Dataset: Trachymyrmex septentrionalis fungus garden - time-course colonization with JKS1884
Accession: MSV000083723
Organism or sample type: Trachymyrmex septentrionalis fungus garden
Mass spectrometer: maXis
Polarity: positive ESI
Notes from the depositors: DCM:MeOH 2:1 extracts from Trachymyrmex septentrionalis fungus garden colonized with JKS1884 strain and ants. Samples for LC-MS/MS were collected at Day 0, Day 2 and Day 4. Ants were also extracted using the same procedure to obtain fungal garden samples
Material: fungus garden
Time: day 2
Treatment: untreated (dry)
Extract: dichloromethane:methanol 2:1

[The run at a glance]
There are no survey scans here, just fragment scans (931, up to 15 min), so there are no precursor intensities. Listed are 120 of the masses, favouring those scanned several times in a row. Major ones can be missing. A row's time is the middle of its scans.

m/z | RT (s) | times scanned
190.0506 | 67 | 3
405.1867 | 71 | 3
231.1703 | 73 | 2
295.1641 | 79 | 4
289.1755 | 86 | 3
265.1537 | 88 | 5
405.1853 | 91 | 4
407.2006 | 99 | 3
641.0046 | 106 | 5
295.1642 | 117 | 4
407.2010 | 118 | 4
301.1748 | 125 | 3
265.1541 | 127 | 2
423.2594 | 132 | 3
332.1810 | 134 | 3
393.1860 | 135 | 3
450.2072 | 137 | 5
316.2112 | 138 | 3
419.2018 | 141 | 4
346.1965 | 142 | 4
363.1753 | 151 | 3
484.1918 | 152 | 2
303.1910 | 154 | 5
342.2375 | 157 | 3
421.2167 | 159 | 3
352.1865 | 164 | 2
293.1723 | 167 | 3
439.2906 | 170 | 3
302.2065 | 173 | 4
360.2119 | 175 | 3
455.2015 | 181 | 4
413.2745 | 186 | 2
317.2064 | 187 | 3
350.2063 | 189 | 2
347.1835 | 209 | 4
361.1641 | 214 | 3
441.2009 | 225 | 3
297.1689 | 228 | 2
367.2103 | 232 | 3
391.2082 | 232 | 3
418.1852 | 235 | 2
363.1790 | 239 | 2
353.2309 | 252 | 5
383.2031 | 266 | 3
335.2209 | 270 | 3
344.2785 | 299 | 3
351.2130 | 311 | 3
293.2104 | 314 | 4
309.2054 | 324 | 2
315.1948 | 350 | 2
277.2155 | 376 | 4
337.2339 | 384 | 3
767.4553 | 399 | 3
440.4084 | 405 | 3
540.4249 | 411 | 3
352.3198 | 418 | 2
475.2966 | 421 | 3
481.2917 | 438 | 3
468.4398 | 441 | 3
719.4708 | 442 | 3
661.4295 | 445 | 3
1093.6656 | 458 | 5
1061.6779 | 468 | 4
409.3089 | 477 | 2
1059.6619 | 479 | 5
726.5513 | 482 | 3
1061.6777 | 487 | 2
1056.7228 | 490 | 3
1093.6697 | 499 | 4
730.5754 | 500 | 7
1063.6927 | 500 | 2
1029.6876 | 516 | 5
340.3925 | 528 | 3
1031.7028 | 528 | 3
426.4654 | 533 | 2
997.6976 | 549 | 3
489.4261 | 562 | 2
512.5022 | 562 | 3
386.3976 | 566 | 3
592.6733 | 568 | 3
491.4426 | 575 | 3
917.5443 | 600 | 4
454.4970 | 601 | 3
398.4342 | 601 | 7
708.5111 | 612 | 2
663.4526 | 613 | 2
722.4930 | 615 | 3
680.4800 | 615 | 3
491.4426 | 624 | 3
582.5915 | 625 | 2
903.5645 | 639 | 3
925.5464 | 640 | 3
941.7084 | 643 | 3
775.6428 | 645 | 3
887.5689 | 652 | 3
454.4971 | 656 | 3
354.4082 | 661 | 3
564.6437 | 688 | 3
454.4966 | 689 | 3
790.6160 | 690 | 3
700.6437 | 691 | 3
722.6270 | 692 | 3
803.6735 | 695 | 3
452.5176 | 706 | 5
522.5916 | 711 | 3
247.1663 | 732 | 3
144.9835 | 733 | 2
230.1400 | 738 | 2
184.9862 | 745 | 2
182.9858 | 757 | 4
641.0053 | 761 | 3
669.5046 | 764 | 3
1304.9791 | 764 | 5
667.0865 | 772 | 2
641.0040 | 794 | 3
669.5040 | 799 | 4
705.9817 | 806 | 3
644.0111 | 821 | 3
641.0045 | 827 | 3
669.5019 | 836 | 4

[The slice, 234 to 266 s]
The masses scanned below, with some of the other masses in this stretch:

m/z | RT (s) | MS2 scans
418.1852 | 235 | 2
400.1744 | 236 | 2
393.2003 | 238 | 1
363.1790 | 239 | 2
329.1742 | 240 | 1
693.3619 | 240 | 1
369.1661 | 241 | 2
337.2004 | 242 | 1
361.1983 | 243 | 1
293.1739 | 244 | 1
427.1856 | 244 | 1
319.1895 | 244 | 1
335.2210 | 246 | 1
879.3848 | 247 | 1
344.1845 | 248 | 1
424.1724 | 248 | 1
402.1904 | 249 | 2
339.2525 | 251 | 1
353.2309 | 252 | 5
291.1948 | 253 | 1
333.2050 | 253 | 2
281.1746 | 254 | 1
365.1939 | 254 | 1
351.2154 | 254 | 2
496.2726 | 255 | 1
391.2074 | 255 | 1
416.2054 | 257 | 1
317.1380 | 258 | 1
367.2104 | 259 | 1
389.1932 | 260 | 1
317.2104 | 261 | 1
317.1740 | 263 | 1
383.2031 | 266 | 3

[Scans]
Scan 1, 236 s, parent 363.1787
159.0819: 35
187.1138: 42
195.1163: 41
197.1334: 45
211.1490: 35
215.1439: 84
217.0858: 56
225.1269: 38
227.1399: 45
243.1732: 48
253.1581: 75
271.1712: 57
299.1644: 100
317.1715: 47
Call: Likely formula C20H26O6 ([M+H]+, ion C20H27O6+).
Ranked candidates for C20H26O6 [M+H]+:
  13% Gibberellin A19, C=C1CC23CC1(O)CCC2C1(C=O)CCCC(C)(C(=O)O)C1C3C(=O)O
  4% C=C1CC23CCC1(O)CC2C1(C=O)CCCC(C)(C(=O)O)C1C3C(=O)O
  3% Gibberellin A36, C=C1CC23CC1CCC2C1(C=O)CCC(O)C(C)(C(=O)O)C1C3C(=O)O
  80% something else
Peak assignments:
  m/z 159.0819 C11H11O+
  m/z 187.1138 C13H15O+
  m/z 197.1334 C15H17+
  m/z 211.1490 C16H19+
  m/z 215.1439 C15H19O+
  m/z 217.0858 C13H13O3+
  m/z 271.1712 C18H23O2+ (C2H4O4 lost)
  m/z 299.1644 C19H23O3+ (CH2O2 + H2O lost)

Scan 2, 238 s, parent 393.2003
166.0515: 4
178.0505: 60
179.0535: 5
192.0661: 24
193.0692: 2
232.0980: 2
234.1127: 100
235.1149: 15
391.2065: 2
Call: Best ion formula, uncertain: C20H29N2O6+.
Peak assignments:
  m/z 166.0515 C8H8NO3+
  m/z 178.0505 C9H8NO3+
  m/z 192.0661 C10H10NO3+
  m/z 234.1127 C13H16NO3+

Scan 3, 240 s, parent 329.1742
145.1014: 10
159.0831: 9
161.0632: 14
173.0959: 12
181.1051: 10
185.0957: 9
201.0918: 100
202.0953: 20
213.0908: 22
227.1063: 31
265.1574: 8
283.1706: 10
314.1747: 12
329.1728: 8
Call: Likely formula C20H24O4 ([M+H]+, ion C20H25O4+).
Ranked candidates for C20H24O4 [M+H]+:
  10% CC1OC(=O)c2cc3c(cc21)CCC1C(C)(C(=O)O)CCCC31C
  90% something else
Peak assignments:
  m/z 145.1014 C11H13+
  m/z 173.0959 C12H13O+
  m/z 201.0918 C13H13O2+
  m/z 213.0908 C14H13O2+
  m/z 283.1706 C19H23O2+ (CH2O2 lost)
  m/z 329.1728 C20H25O4+ precursor

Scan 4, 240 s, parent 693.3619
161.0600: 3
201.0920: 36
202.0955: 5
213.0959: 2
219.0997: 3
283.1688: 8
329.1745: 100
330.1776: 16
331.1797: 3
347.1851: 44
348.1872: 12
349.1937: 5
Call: Best ion formula, uncertain: C40H53O10+.
Peak assignments:
  m/z 201.0920 C13H13O2+
  m/z 283.1688 C19H23O2+
  m/z 329.1745 C20H25O4+
  m/z 347.1851 C20H27O5+

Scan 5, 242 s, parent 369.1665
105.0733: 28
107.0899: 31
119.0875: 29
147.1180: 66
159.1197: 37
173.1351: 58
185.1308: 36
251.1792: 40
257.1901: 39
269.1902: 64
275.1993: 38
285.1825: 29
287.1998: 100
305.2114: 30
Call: The ion is C20H26NaO5+. A better scan would help confirm this.
Peak assignments:
  m/z 147.1180 C11H15+
  m/z 285.1825 C17H26NaO2+ (C3O3 lost)

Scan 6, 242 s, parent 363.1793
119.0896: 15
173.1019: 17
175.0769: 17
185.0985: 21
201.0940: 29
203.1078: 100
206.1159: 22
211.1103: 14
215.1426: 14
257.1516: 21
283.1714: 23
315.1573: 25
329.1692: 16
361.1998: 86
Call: The ion is C20H27O6+.

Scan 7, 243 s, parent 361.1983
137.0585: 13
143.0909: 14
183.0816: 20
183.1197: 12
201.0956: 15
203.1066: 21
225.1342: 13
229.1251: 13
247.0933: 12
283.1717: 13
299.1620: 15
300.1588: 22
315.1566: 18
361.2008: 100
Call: Best ion formula, uncertain: C19H30NaO5+. A better scan would help confirm this.

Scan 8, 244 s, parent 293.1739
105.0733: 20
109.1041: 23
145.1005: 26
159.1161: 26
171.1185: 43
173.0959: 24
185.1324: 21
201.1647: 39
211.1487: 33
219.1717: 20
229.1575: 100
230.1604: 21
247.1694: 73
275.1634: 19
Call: The ion is C17H25O4+. A better scan would help confirm this.

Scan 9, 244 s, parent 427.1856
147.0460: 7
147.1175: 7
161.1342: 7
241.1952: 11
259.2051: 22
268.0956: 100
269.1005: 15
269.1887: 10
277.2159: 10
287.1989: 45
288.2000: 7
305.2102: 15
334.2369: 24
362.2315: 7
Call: Best ion formula, uncertain: C23H27N2O6+. A better scan would help confirm this.

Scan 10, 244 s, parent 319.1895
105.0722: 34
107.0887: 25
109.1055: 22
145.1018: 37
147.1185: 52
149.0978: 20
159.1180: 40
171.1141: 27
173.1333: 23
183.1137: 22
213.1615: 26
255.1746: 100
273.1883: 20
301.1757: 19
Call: The ion is C19H27O4+. A better scan would help confirm this.

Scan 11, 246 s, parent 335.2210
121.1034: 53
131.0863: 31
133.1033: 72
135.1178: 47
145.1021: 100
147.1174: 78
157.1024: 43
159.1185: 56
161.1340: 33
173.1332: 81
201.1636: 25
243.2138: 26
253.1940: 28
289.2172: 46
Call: Likely formula C20H30O4 ([M+H]+, ion C20H31O4+).
Peak assignments:
  m/z 131.0863 C10H11+
  m/z 135.1178 C10H15+
  m/z 145.1021 C11H13+
  m/z 147.1174 C11H15+
  m/z 157.1024 C12H13+
  m/z 159.1185 C12H15+
  m/z 161.1340 C12H17+
  m/z 173.1332 C13H17+
  m/z 201.1636 C15H21+
  m/z 289.2172 C19H29O2+ (CH2O2 lost)

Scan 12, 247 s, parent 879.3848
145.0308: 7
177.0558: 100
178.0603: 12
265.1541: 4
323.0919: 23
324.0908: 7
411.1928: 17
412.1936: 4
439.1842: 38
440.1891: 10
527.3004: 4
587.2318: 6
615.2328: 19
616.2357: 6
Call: Likely formula C48H54N4O12 ([M+H]+, ion C48H55N4O12+).
Peak assignments:
  m/z 177.0558 C10H9O3+
  m/z 323.0919 C19H15O5+
  m/z 324.0908 C6H18N3O12+
  m/z 411.1928 C23H27N2O5+

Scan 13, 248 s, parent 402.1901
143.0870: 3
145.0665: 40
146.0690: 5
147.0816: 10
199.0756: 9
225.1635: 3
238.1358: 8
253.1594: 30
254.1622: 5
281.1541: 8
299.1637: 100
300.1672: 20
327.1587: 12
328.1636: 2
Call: Best ion formula, uncertain: C22H28NO6+.
Peak assignments:
  m/z 145.0665 C10H9O+
  m/z 147.0816 C10H11O+
  m/z 199.0756 C13H11O2+
  m/z 253.1594 C18H21O+
  m/z 281.1541 C19H21O2+
  m/z 299.1637 C19H23O3+
  m/z 327.1587 C20H23O4+ (C2H5NO2 lost)

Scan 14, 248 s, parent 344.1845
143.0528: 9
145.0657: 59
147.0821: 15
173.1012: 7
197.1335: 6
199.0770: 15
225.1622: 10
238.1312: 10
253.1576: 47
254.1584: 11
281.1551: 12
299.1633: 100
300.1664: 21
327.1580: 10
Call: Best ion formula, uncertain: C20H26NO4+. A better scan would help confirm this.

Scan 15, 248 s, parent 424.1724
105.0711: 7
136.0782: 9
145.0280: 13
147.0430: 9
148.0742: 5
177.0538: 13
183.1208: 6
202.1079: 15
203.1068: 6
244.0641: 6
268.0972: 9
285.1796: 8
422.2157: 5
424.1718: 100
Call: By mass alone: 105.0711 C8H9+.

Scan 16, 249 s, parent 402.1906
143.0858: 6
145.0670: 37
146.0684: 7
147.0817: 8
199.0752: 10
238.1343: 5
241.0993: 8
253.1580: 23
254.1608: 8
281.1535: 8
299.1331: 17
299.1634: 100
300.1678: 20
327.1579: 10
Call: Best ion formula, uncertain: C22H28NO6+. A better scan would help confirm this.

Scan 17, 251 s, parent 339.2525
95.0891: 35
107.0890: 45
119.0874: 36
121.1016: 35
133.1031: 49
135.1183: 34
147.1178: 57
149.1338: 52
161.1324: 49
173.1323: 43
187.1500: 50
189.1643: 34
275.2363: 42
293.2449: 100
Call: The ion is C20H35O4+. A better scan would help confirm this.

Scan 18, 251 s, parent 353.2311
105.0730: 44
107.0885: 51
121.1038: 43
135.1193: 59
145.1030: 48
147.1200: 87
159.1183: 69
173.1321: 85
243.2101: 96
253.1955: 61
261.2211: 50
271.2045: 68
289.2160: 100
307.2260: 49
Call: The ion is C20H33O5+. A better scan would help confirm this.

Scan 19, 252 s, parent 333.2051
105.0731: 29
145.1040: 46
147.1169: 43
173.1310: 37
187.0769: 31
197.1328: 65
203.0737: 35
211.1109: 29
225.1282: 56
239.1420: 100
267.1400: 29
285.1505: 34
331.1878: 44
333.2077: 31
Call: Likely formula C20H28O4 ([M+H]+, ion C20H29O4+).

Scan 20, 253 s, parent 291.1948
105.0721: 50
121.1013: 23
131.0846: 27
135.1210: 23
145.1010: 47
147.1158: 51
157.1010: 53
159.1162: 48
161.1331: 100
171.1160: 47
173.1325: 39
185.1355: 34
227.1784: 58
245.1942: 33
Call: The ion is C18H27O3+. A better scan would help confirm this.

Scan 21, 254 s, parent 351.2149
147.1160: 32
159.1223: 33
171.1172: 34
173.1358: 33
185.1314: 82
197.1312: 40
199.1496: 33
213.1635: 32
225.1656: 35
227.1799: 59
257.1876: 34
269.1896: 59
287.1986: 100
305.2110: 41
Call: Likely formula C20H30O5 ([M+H]+, ion C20H31O5+).

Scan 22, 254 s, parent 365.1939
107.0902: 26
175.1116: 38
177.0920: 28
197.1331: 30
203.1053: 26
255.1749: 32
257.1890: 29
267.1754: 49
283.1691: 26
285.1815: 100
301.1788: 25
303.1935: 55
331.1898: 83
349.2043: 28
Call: Likely formula C20H28O6 ([M+H]+, ion C20H29O6+).

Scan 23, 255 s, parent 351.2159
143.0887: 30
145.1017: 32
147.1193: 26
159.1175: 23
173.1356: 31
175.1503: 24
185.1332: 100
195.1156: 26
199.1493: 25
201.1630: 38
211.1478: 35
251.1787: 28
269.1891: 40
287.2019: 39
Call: The ion is C20H31O5+. A better scan would help confirm this.

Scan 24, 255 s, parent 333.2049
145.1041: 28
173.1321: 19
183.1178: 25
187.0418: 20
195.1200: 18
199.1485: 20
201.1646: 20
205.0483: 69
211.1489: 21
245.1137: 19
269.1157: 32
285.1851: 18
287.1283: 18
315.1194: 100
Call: Likely formula C20H28O4 ([M+H]+, ion C20H29O4+).

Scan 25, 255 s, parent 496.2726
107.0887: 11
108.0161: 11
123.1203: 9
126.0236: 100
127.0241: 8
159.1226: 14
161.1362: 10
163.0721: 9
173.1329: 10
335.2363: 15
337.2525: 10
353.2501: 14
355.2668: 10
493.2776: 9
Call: Likely formula C26H41NO6S ([M+H]+, ion C26H42NO6S+).
Peak assignments:
  m/z 126.0236 C2H8NO3S+
  m/z 161.1362 C9H21S+
  m/z 173.1329 C13H17+
  m/z 337.2525 C24H33O+
  m/z 353.2501 C24H33O2+

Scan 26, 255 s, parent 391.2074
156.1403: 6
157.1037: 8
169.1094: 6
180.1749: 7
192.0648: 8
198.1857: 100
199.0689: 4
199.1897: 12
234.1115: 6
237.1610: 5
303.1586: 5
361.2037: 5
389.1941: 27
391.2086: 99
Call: Best ion formula, uncertain: C20H32NaO6+. A better scan would help confirm this.

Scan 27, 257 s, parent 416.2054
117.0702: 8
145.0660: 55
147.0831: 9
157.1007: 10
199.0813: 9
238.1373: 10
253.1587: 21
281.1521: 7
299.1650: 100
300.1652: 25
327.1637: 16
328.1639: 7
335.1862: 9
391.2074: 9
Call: Best ion formula, uncertain: C23H30NO6+.
Peak assignments:
  m/z 117.0702 C9H9+
  m/z 145.0660 C10H9O+
  m/z 253.1587 C18H21O+
  m/z 299.1650 C19H23O3+
  m/z 327.1637 C23H21NO+•
  m/z 335.1862 C19H27O5+ (C4H3NO lost)

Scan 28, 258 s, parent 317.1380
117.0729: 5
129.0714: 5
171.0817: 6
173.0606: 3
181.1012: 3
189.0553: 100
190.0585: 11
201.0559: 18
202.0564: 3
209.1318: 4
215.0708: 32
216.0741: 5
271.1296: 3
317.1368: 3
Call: Likely formula C18H20O5 ([M+H]+, ion C18H21O5+).
Ranked candidates for C18H20O5 [M+H]+:
  15% CC1(C(=O)O)CCCC2(C)c3ccc(C(=O)O)cc3C(=O)CC12 (in silico)
  85% something else
Peak assignments:
  m/z 129.0714 C10H9+
  m/z 171.0817 C12H11O+
  m/z 189.0553 C11H9O3+
  m/z 201.0559 C12H9O3+
  m/z 215.0708 C13H11O3+
  m/z 317.1368 C18H21O5+ precursor

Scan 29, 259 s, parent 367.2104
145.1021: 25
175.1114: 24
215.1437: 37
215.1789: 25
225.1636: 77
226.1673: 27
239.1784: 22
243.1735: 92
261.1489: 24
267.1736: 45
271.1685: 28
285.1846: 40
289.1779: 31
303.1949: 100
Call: The ion is C20H31O6+. A better scan would help confirm this.

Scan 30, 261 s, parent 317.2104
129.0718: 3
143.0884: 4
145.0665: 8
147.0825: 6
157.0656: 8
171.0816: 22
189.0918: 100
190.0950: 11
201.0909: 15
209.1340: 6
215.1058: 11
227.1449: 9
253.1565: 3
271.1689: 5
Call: Likely formula C20H28O3 ([M+H]+, ion C20H29O3+).
Peak assignments:
  m/z 145.0665 C10H9O+
  m/z 157.0656 C11H9O+
  m/z 171.0816 C12H11O+
  m/z 189.0918 C12H13O2+
  m/z 201.0909 C13H13O2+
  m/z 227.1449 C16H19O+ (C4H10O2 lost)
  m/z 271.1689 C18H23O2+ (C2H6O lost)

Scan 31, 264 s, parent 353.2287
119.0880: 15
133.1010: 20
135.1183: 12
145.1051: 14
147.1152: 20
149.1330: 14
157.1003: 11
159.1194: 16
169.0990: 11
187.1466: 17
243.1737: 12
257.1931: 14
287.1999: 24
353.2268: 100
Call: By mass alone: 149.1330 C11H17+, 135.1183 C10H15+.

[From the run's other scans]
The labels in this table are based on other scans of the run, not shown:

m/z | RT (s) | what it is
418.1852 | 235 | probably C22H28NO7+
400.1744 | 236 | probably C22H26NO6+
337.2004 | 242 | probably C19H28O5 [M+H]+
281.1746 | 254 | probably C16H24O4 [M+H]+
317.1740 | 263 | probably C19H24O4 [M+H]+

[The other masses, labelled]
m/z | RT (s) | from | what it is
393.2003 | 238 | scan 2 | tentatively C20H29N2O6+
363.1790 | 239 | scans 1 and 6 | probably C20H26O6 [M+H]+
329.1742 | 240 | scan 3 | probably C20H24O4 [M+H]+
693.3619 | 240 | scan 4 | tentatively C40H53O10+
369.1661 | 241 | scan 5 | probably C20H26NaO5+
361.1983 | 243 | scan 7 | tentatively C19H30NaO5+
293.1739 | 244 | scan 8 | probably C17H25O4+
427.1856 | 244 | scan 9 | tentatively C23H27N2O6+
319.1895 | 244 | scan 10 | probably C19H27O4+
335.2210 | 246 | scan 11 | probably C20H30O4 [M+H]+
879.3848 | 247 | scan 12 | probably C48H54N4O12 [M+H]+
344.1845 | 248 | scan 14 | tentatively C20H26NO4+
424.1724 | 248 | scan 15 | unassigned
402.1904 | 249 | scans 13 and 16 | tentatively C22H28NO6+
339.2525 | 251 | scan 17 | probably C20H35O4+
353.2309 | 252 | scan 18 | probably C20H33O5+
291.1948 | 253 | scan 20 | probably C18H27O3+
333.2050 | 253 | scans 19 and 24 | probably C20H28O4 [M+H]+
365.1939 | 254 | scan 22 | probably C20H28O6 [M+H]+
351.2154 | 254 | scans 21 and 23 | probably C20H30O5 [M+H]+
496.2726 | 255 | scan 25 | probably C26H41NO6S [M+H]+
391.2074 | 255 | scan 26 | tentatively C20H32NaO6+
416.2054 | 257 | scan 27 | tentatively C23H30NO6+
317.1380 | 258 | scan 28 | probably C18H20O5 [M+H]+
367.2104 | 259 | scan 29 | probably C20H31O6+
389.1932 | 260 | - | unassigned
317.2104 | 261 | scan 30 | probably C20H28O3 [M+H]+
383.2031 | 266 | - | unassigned